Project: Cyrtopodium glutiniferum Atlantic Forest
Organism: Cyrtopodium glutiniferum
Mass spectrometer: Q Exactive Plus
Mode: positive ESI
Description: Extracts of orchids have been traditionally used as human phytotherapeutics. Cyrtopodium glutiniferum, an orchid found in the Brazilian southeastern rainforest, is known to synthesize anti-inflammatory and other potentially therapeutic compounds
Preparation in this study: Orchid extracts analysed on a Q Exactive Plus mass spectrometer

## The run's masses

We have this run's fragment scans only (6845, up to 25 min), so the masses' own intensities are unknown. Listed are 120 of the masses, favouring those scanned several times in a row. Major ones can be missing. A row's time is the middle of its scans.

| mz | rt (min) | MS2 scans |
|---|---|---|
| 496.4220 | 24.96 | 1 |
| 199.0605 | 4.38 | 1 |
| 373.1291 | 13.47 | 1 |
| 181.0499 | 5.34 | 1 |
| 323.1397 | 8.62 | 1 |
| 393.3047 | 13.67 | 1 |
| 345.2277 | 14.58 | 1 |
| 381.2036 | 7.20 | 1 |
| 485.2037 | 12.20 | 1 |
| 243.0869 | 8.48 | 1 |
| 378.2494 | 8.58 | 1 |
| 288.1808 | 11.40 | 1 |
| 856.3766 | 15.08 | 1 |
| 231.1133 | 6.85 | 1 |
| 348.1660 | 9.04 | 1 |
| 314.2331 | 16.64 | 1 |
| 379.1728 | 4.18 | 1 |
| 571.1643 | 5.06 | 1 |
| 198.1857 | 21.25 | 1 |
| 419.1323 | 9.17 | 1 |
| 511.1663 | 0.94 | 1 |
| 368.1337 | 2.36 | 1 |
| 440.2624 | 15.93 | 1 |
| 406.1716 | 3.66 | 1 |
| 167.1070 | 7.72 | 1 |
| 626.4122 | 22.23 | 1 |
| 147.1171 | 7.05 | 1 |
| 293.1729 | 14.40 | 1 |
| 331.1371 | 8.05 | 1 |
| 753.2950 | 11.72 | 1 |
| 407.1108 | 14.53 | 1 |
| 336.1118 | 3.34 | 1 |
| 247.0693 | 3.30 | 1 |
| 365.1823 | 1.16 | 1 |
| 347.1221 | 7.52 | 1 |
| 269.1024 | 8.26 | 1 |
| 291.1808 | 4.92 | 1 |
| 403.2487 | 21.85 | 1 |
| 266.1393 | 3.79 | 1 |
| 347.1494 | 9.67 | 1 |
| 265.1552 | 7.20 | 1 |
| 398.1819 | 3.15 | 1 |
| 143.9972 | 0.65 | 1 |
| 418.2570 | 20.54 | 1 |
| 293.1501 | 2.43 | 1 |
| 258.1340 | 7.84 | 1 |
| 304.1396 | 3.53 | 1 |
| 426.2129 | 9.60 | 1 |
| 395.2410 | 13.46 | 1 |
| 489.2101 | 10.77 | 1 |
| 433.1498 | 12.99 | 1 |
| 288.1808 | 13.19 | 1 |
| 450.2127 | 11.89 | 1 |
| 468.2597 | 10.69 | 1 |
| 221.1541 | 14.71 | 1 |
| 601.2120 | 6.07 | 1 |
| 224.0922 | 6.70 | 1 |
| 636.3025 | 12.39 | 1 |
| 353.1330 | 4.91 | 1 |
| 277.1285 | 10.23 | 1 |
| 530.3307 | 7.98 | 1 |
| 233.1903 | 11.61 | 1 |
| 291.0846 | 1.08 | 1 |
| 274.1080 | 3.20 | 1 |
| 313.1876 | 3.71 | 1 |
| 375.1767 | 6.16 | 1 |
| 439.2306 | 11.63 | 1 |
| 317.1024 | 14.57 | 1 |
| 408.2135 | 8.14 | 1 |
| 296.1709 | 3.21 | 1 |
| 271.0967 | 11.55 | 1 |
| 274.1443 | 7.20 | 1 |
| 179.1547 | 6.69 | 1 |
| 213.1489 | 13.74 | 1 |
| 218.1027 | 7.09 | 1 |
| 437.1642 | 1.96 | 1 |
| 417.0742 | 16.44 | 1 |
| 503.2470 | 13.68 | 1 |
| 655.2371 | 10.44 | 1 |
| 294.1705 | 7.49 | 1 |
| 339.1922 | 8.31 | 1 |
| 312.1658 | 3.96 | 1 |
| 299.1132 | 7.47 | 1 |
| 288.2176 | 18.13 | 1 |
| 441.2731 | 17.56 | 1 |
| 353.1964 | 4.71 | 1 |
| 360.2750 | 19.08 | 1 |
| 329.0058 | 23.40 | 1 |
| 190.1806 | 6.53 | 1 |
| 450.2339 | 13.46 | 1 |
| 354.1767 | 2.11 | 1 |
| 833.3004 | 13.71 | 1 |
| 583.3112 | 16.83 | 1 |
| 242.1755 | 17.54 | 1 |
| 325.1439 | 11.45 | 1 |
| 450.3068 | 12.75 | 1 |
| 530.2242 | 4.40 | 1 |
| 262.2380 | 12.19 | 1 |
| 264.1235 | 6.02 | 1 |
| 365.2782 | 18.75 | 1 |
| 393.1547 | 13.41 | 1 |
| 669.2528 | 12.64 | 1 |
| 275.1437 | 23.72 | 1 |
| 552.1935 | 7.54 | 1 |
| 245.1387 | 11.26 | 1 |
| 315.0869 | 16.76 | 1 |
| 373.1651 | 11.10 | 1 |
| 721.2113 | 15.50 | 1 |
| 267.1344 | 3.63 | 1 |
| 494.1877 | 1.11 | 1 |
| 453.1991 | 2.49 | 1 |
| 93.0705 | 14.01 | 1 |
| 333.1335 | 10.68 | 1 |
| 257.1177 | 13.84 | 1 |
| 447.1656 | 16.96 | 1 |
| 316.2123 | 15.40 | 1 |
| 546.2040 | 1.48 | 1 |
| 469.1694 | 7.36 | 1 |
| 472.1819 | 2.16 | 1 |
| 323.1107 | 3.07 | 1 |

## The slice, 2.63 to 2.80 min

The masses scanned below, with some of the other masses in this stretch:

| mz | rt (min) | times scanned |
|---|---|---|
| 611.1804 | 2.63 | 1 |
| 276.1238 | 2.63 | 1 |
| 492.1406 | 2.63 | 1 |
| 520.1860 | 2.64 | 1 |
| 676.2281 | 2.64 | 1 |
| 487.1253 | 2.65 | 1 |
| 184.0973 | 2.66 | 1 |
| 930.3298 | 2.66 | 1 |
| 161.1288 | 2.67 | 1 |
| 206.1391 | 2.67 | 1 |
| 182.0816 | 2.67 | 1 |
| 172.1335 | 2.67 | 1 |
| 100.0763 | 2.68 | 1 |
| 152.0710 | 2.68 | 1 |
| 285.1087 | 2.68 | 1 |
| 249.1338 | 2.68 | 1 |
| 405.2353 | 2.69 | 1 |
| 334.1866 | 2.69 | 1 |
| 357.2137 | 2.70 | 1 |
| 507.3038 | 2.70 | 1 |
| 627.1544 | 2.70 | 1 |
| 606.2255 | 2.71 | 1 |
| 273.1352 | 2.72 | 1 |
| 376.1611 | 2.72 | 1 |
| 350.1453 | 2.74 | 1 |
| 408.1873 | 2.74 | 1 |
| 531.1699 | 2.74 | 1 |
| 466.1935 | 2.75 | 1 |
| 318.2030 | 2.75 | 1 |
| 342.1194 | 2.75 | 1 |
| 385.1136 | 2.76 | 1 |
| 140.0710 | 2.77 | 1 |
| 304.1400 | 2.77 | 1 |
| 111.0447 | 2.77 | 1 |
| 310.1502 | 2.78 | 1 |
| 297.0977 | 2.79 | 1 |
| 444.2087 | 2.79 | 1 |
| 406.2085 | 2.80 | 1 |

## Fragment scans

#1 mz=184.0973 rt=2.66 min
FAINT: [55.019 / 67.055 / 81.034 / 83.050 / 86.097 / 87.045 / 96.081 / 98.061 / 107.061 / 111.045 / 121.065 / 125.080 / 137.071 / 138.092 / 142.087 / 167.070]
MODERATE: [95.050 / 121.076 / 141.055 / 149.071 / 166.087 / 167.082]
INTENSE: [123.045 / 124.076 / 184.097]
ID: Ion formula C9H14NO3+; adduct and structure open. (p = 1.00).
Peak formulas, by exact mass: 184.097 = precursor | 166.087 = C9H12NO2+ (H2O lost) | 142.087 = C7H12NO2+ (C2H2O lost) | 141.055 = C7H9O3+ (C2H5N lost) | 124.076 = C7H10NO+ (C2H4O2 lost) | 123.045 = C7H7O2+ (C2H7NO lost) | 111.045 = C6H7O2+ (C3H7NO lost) | 98.061 = C5H8NO+ (C4H6O2 lost) | 95.050 = C6H7O+ (C3H7NO2 lost) | 83.050 = C5H7O+ | 81.034 = C5H5O+ | 67.055 = C5H7+

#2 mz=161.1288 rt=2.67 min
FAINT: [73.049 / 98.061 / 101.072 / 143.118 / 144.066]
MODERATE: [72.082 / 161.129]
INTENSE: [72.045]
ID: Ion formula C7H17N2O2+; adduct and structure open. (p = 1.00). Class: Organic carbonic acids and derivatives.
Peak formulas, by exact mass: 161.129 = precursor | 143.118 = C7H15N2O+ (H2O lost) | 101.072 = C4H9N2O+ (C3H8O lost) | 98.061 = C5H8NO+ | 72.082 = C4H10N+ (C3H7NO2 lost) | 72.045 = C3H6NO+ (C4H11NO lost)

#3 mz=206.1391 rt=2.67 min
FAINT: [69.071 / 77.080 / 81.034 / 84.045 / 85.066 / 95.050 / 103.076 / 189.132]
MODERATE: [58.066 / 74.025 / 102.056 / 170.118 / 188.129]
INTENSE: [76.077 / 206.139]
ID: [M+H]+, C9H19NO4, CC(C)(CO)C(O)C(=O)NCCCO, Dexpanthenol [level 2] A positional isomer or stereoisomer could give the same spectrum. Class: Fatty Acyls.
Peak formulas, by exact mass: 206.139 = precursor | 188.129 = C9H18NO3+ (H2O lost) | 170.118 = C9H16NO2+ (2 H2O lost) | 103.076 = C5H11O2+ | 102.056 = C4H8NO2+ | 95.050 = C6H7O+ | 85.066 = C5H9O+ | 84.045 = C4H6NO+ | 76.077 = C3H10NO+ | 74.025 = C2H4NO2+ | 69.071 = C5H9+ | 58.066 = C3H8N+

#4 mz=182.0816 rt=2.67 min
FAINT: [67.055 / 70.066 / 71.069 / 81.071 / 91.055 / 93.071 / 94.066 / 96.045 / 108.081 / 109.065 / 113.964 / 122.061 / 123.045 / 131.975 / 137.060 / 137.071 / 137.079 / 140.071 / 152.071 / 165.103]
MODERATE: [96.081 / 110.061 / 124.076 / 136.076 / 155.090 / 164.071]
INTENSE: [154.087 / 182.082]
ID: Ion formula C9H12NO3+; adduct and structure open. (p = 0.99).
Peak formulas, by exact mass: 182.082 = precursor | 164.071 = C9H10NO2+ (H2O lost) | 154.087 = C8H12NO2+ (CO lost) | 152.071 = C8H10NO2+ (CH2O lost) | 137.060 = C8H9O2+ (CH3NO lost) | 136.076 = C8H10NO+ (CH2O2 lost) | 124.076 = C7H10NO+ (C2H2O2 lost) | 122.061 = C7H8NO+ (C2H4O2 lost) | 110.061 = C6H8NO+ (C3H4O2 lost) | 109.065 = C7H9O+ (C2H3NO2 lost) | 108.081 = C7H10N+ (C2H2O3 lost) | 96.081 = C6H10N+ (C3H2O3 lost) | 93.071 = C7H9+ (C2H3NO3 lost) | 91.055 = C7H7+ (C2H5NO3 lost) | 81.071 = C6H9+ | 70.066 = C4H8N+

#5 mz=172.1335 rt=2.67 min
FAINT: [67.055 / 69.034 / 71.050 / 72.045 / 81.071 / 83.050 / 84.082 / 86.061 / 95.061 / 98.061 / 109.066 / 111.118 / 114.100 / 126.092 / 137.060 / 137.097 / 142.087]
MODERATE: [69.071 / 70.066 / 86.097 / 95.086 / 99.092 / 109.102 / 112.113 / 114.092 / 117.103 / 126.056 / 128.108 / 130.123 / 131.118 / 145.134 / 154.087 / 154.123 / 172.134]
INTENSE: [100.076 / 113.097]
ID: Ion formula C9H18NO2+; adduct and structure open. (p = 0.98).
Peak formulas, by exact mass: 172.134 = precursor | 154.123 = C9H16NO+ (H2O lost) | 142.087 = C7H12NO2+ (C2H6 lost) | 137.097 = C9H13O+ (H2O + NH3 lost) | 130.123 = C7H16NO+ (C2H2O lost) | 128.108 = C7H14NO+ (C2H4O lost) | 126.092 = C7H12NO+ (C2H6O lost) | 114.092 = C6H12NO+ (C3H6O lost) | 113.097 = C7H13O+ (C2H5NO lost) | 112.113 = C7H14N+ (C2H4O2 lost) | 111.118 = C8H15+ (CH3NO2 lost) | 109.102 = C8H13+ (CH5NO2 lost) | 109.066 = C7H9O+ | 100.076 = C5H10NO+ (C4H8O lost) | 98.061 = C5H8NO+ (C4H10O lost) | 95.086 = C7H11+ (C2H7NO2 lost) | 86.097 = C5H12N+ (C4H6O2 lost) | 86.061 = C4H8NO+ (C5H10O lost) | 84.082 = C5H10N+ (C4H8O2 lost) | 83.050 = C5H7O+ (C4H11NO lost) | 81.071 = C6H9+ (C3H9NO2 lost) | 72.045 = C3H6NO+ | 71.050 = C4H7O+ | 70.066 = C4H8N+ | 69.071 = C5H9+ | 69.034 = C4H5O+ | 67.055 = C5H7+

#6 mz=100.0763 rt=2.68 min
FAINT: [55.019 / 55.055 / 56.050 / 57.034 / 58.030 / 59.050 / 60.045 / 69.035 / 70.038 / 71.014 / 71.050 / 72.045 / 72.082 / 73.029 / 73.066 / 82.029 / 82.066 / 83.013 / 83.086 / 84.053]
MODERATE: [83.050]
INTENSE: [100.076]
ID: Precursor loses NH3 to 83.050, H2O to 82.066, C2H4 to 72.045, CH3NO to 55.055. By mass alone: 83.050 C5H7O+, 82.066 C5H8N+, 72.082 C4H10N+, 72.045 C3H6NO+, 71.050 C4H7O+. No confident formula. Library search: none.

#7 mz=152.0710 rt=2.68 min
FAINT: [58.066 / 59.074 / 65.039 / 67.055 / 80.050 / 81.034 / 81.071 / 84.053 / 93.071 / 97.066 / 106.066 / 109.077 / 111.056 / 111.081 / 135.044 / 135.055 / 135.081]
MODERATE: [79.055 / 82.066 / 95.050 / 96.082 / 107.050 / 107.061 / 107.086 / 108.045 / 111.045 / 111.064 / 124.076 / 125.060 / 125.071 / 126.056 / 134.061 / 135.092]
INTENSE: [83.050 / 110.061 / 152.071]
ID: Ion formula C8H10NO2+; adduct and structure open. (p = 1.00).
Peak formulas, by exact mass: 152.071 = precursor | 135.044 = C8H7O2+ (NH3 lost) | 134.061 = C8H8NO+ (H2O lost) | 126.056 = C6H8NO2+ (C2H2 lost) | 125.060 = C7H9O2+ (HCN lost) | 124.076 = C7H10NO+ (CO lost) | 111.045 = C6H7O2+ (C2H3N lost) | 110.061 = C6H8NO+ (C2H2O lost) | 108.045 = C6H6NO+ (C2H4O lost) | 107.050 = C7H7O+ (CH3NO lost) | 106.066 = C7H8N+ (CH2O2 lost) | 97.066 = C6H9O+ (C2HNO lost) | 96.082 = C6H10N+ (C2O2 lost) | 95.050 = C6H7O+ (C2H3NO lost) | 93.071 = C7H9+ (CHNO2 lost) | 83.050 = C5H7O+ (C3H3NO lost) | 82.066 = C5H8N+ (C3H2O2 lost) | 81.071 = C6H9+ (C2HNO2 lost) | 81.034 = C5H5O+ (C3H5NO lost) | 80.050 = C5H6N+ (C3H4O2 lost) | 79.055 = C6H7+ (C2H3NO2 lost) | 67.055 = C5H7+ (C3H3NO2 lost) | 65.039 = C5H5+ (C3H5NO2 lost)

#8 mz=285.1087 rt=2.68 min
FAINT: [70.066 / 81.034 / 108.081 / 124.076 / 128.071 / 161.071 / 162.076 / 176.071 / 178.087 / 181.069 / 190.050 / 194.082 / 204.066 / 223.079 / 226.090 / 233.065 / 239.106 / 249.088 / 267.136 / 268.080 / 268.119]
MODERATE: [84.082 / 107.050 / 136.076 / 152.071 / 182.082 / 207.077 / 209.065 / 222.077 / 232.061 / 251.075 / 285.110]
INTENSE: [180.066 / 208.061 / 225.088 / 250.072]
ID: Ion formula C12H17N2O6+; adduct and structure open. (p = 0.99).
Peak formulas, by exact mass: 285.110 = precursor | 250.072 = C12H12NO5+ (H2O + NH3 lost) | 249.088 = C12H13N2O4+ (2 H2O lost) | 232.061 = C12H10NO4+ (2 H2O + NH3 lost) | 225.088 = C10H13N2O4+ (C2H4O2 lost) | 222.077 = C11H12NO4+ (CH5NO2 lost) | 208.061 = C10H10NO4+ (C2H7NO2 lost) | 207.077 = C10H11N2O3+ (C2H6O3 lost) | 194.082 = C10H12NO3+ (C2H5NO3 lost) | 190.050 = C10H8NO3+ | 182.082 = C9H12NO3+ | 180.066 = C9H10NO3+ | 178.087 = C10H12NO2+ | 176.071 = C10H10NO2+ | 162.076 = C6H12NO4+ | 161.071 = C9H9N2O+ | 152.071 = C8H10NO2+ | 136.076 = C8H10NO+ | 128.071 = C6H10NO2+ | 124.076 = C7H10NO+ | 108.081 = C7H10N+ | 107.050 = C7H7O+ | 84.082 = C5H10N+ | 81.034 = C5H5O+ | 70.066 = C4H8N+

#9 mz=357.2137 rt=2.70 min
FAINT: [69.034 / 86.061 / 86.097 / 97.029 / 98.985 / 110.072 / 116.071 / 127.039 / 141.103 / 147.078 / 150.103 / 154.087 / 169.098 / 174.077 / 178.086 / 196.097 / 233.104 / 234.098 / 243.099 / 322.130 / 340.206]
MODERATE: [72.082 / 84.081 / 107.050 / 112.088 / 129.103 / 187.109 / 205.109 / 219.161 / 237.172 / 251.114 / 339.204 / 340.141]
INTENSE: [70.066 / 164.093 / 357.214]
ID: Precursor loses H2O to 339.204. By mass alone: 169.098 C8H13N2O2+, 164.093 C7H10N5+, 141.103 C7H13N2O+, 129.103 C6H13N2O+, 112.088 C5H10N3+, 107.050 C7H7O+, 86.097 C5H12N+, 84.081 C5H10N+, 70.066 C4H8N+. No confident formula. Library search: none.

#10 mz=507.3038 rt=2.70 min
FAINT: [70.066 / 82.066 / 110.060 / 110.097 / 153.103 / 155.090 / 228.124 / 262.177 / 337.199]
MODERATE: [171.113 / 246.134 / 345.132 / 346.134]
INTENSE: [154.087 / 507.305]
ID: By mass alone: 171.113 C8H15N2O2+, 154.087 C8H12NO2+, 153.103 C8H13N2O+, 110.097 C7H12N+, 110.060 C6H8NO+. No confident formula. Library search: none.

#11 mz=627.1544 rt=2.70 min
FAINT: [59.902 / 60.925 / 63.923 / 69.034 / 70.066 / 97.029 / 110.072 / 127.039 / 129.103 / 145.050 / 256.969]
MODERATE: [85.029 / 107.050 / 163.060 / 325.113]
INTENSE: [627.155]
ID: C22H36KO18+; most likely C22H36O18 as [M+K]+. No structure assigned. (p = 0.92). Class: Organooxygen compounds. This ion alone may not settle the call.
Peak formulas, by exact mass: 627.155 = precursor | 163.060 = C6H11O5+ | 145.050 = C6H9O4+ | 127.039 = C6H7O3+ | 107.050 = C7H7O+ | 97.029 = C5H5O2+ | 85.029 = C4H5O2+ | 69.034 = C4H5O+

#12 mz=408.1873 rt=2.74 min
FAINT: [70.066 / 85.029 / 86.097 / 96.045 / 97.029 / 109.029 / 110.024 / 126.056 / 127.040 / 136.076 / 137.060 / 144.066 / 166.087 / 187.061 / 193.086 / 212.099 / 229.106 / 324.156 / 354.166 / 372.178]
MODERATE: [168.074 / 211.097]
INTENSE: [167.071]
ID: C17H30NO10+; most likely C17H26O10 as [M+NH4]+. No structure assigned. (p = 0.97).
Peak formulas, by exact mass: 211.097 = C11H15O4+ | 167.071 = C9H11O3+ | 166.087 = C9H12NO2+ | 137.060 = C8H9O2+ | 127.040 = C6H7O3+ | 109.029 = C6H5O2+ | 97.029 = C5H5O2+ | 85.029 = C4H5O2+

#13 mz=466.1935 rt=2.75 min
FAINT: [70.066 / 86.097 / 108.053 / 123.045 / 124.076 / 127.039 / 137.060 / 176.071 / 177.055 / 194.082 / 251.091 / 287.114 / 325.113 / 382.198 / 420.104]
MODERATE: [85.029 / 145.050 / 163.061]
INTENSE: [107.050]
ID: Ion formula C19H32NO12+; adduct and structure open. (p = 1.00).
Peak formulas, by exact mass: 287.114 = C13H19O7+ | 194.082 = C10H12NO3+ | 176.071 = C10H10NO2+ | 163.061 = C6H11O5+ | 145.050 = C6H9O4+ | 137.060 = C8H9O2+ | 127.039 = C6H7O3+ | 123.045 = C7H7O2+ | 107.050 = C7H7O+ | 85.029 = C4H5O2+

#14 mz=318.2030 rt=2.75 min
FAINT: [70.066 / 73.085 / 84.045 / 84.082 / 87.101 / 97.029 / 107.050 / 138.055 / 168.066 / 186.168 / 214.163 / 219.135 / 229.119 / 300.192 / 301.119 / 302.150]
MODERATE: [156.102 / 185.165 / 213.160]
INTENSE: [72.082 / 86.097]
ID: C14H28N3O5+; most likely C14H27N3O5 as [M+H]+. No structure assigned. (p = 0.96). Class: Polypeptides.
Peak formulas, by exact mass: 229.119 = C10H17N2O4+ (C4H11NO lost) | 219.135 = C9H19N2O4+ (C5H9NO lost) | 213.160 = C11H21N2O2+ | 185.165 = C10H21N2O+ | 168.066 = C8H10NO3+ | 156.102 = C8H14NO2+ | 138.055 = C7H8NO2+ | 107.050 = C7H7O+ | 97.029 = C5H5O2+ | 86.097 = C5H12N+ | 84.045 = C4H6NO+ | 72.082 = C4H10N+ | 70.066 = C4H8N+
Candidates for C14H27N3O5 [M+H]+, with the chance of each: Val-Ile-Ser, CCC(C)C(NC(=O)C(N)C(C)C)C(=O)NC(CO)C(=O)O 13% | Val-Leu-Ser, CC(C)CC(NC(=O)C(N)C(C)C)C(=O)NC(CO)C(=O)O 6% | Ile-Val-Ser, CCC(C)C(N)C(=O)NC(C(=O)NC(CO)C(=O)O)C(C)C 6% | Leu-Val-Ser, CC(C)CC(N)C(=O)NC(C(=O)NC(CO)C(=O)O)C(C)C 3% | none of these 72%

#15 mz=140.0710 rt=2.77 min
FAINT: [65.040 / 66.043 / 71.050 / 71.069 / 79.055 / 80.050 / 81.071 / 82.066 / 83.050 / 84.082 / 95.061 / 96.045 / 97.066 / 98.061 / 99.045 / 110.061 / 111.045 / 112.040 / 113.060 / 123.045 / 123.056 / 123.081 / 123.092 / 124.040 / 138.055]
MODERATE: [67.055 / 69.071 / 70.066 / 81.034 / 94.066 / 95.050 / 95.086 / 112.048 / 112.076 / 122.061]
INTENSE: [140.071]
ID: Ion formula C7H10NO2+; adduct and structure open. (p = 1.00).
Peak formulas, by exact mass: 140.071 = precursor | 124.040 = C6H6NO2+ (CH4 lost) | 123.045 = C7H7O2+ (NH3 lost) | 122.061 = C7H8NO+ (H2O lost) | 113.060 = C6H9O2+ (HCN lost) | 112.076 = C6H10NO+ (CO lost) | 112.040 = C5H6NO2+ (C2H4 lost) | 111.045 = C6H7O2+ (CH3N lost) | 110.061 = C6H8NO+ (CH2O lost) | 99.045 = C5H7O2+ (C2H3N lost) | 98.061 = C5H8NO+ (C2H2O lost) | 97.066 = C6H9O+ (HNCO lost) | 96.045 = C5H6NO+ (C2H4O lost) | 95.050 = C6H7O+ (CH3NO lost) | 94.066 = C6H8N+ (CH2O2 lost) | 84.082 = C5H10N+ (C2O2 lost) | 83.050 = C5H7O+ (C2H3NO lost) | 82.066 = C5H8N+ (C2H2O2 lost) | 81.071 = C6H9+ (CHNO2 lost) | 81.034 = C5H5O+ (C2H5NO lost) | 80.050 = C5H6N+ (C2H4O2 lost) | 79.055 = C6H7+ (CH3NO2 lost) | 71.050 = C4H7O+ (C3H3NO lost) | 70.066 = C4H8N+ (C3H2O2 lost) | 69.071 = C5H9+ (C2HNO2 lost) | 67.055 = C5H7+ (C2H3NO2 lost) | 65.040 = C5H5+ (C2H5NO2 lost)

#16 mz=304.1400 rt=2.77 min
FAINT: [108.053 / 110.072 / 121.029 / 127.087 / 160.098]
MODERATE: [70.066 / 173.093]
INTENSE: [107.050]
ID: C13H22NO7+; most likely C13H18O7 as [M+NH4]+. No structure assigned. (p = 0.95). Class: Organooxygen compounds.
Peak formulas, by exact mass: 121.029 = C7H5O2+ | 107.050 = C7H7O+
Candidates for C13H18O7 [M+NH4]+, with the chance of each: Salicin, OCc1ccccc1OC1OC(CO)C(O)C(O)C1O 25% | 2-hydroxybenzyl beta-d-glucopyranoside, OCC1OC(OCc2ccccc2O)C(O)C(O)C1O 3% | OCc1ccccc1OC1C(CO)OC(O)C(O)C1O 3% | none of these 69%

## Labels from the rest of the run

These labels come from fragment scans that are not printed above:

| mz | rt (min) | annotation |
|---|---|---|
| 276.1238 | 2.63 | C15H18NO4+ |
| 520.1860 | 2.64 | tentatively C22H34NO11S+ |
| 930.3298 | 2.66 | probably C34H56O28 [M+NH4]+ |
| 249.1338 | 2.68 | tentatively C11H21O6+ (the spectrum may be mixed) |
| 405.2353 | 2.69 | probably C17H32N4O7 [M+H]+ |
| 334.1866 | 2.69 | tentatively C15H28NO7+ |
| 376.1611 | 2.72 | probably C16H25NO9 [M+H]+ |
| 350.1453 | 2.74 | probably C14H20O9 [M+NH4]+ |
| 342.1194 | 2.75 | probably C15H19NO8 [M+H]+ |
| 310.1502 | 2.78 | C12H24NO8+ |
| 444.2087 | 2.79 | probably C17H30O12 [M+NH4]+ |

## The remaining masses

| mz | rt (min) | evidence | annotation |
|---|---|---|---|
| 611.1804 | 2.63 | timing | probably [M+Na]+ of the molecule that gives 627.1544 (C22H36O18) |
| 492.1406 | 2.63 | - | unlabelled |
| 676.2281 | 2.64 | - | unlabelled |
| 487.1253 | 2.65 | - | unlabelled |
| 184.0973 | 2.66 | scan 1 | C9H14NO3+ |
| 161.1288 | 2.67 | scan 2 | C7H17N2O2+ |
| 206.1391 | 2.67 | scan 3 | putatively Dexpanthenol, C9H19NO4 [M+H]+ |
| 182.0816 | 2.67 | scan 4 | C9H12NO3+ |
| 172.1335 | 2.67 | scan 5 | C9H18NO2+ |
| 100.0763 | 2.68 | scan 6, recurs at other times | unlabelled (perhaps background, or a peak's tail) |
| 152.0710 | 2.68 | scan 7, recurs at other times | C8H10NO2+ (perhaps background, or a peak's tail) |
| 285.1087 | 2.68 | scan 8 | C12H17N2O6+ |
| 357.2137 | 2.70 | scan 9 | unlabelled |
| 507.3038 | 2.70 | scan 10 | unlabelled |
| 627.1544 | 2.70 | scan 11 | probably C22H36O18 [M+K]+ |
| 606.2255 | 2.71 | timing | probably [M+NH4]+ of the molecule that gives 627.1544 (C22H36O18) |
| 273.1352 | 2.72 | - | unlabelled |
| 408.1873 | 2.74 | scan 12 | probably C17H26O10 [M+NH4]+ |
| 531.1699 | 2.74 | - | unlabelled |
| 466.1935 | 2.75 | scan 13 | C19H32NO12+ |
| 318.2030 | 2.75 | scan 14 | probably C14H27N3O5 [M+H]+ |
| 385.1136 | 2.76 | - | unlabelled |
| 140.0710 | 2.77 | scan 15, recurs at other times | C7H10NO2+ (perhaps background, or a peak's tail) |
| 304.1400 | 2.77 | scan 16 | probably C13H18O7 [M+NH4]+ |
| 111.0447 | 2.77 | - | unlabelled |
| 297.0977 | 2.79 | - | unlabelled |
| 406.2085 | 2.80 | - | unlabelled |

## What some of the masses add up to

- At 2.70 min, 3 masses probably come from one molecule, C22H36O18: 627.1544 [M+K]+, 611.1804 [M+Na]+ and 606.2255 [M+NH4]+.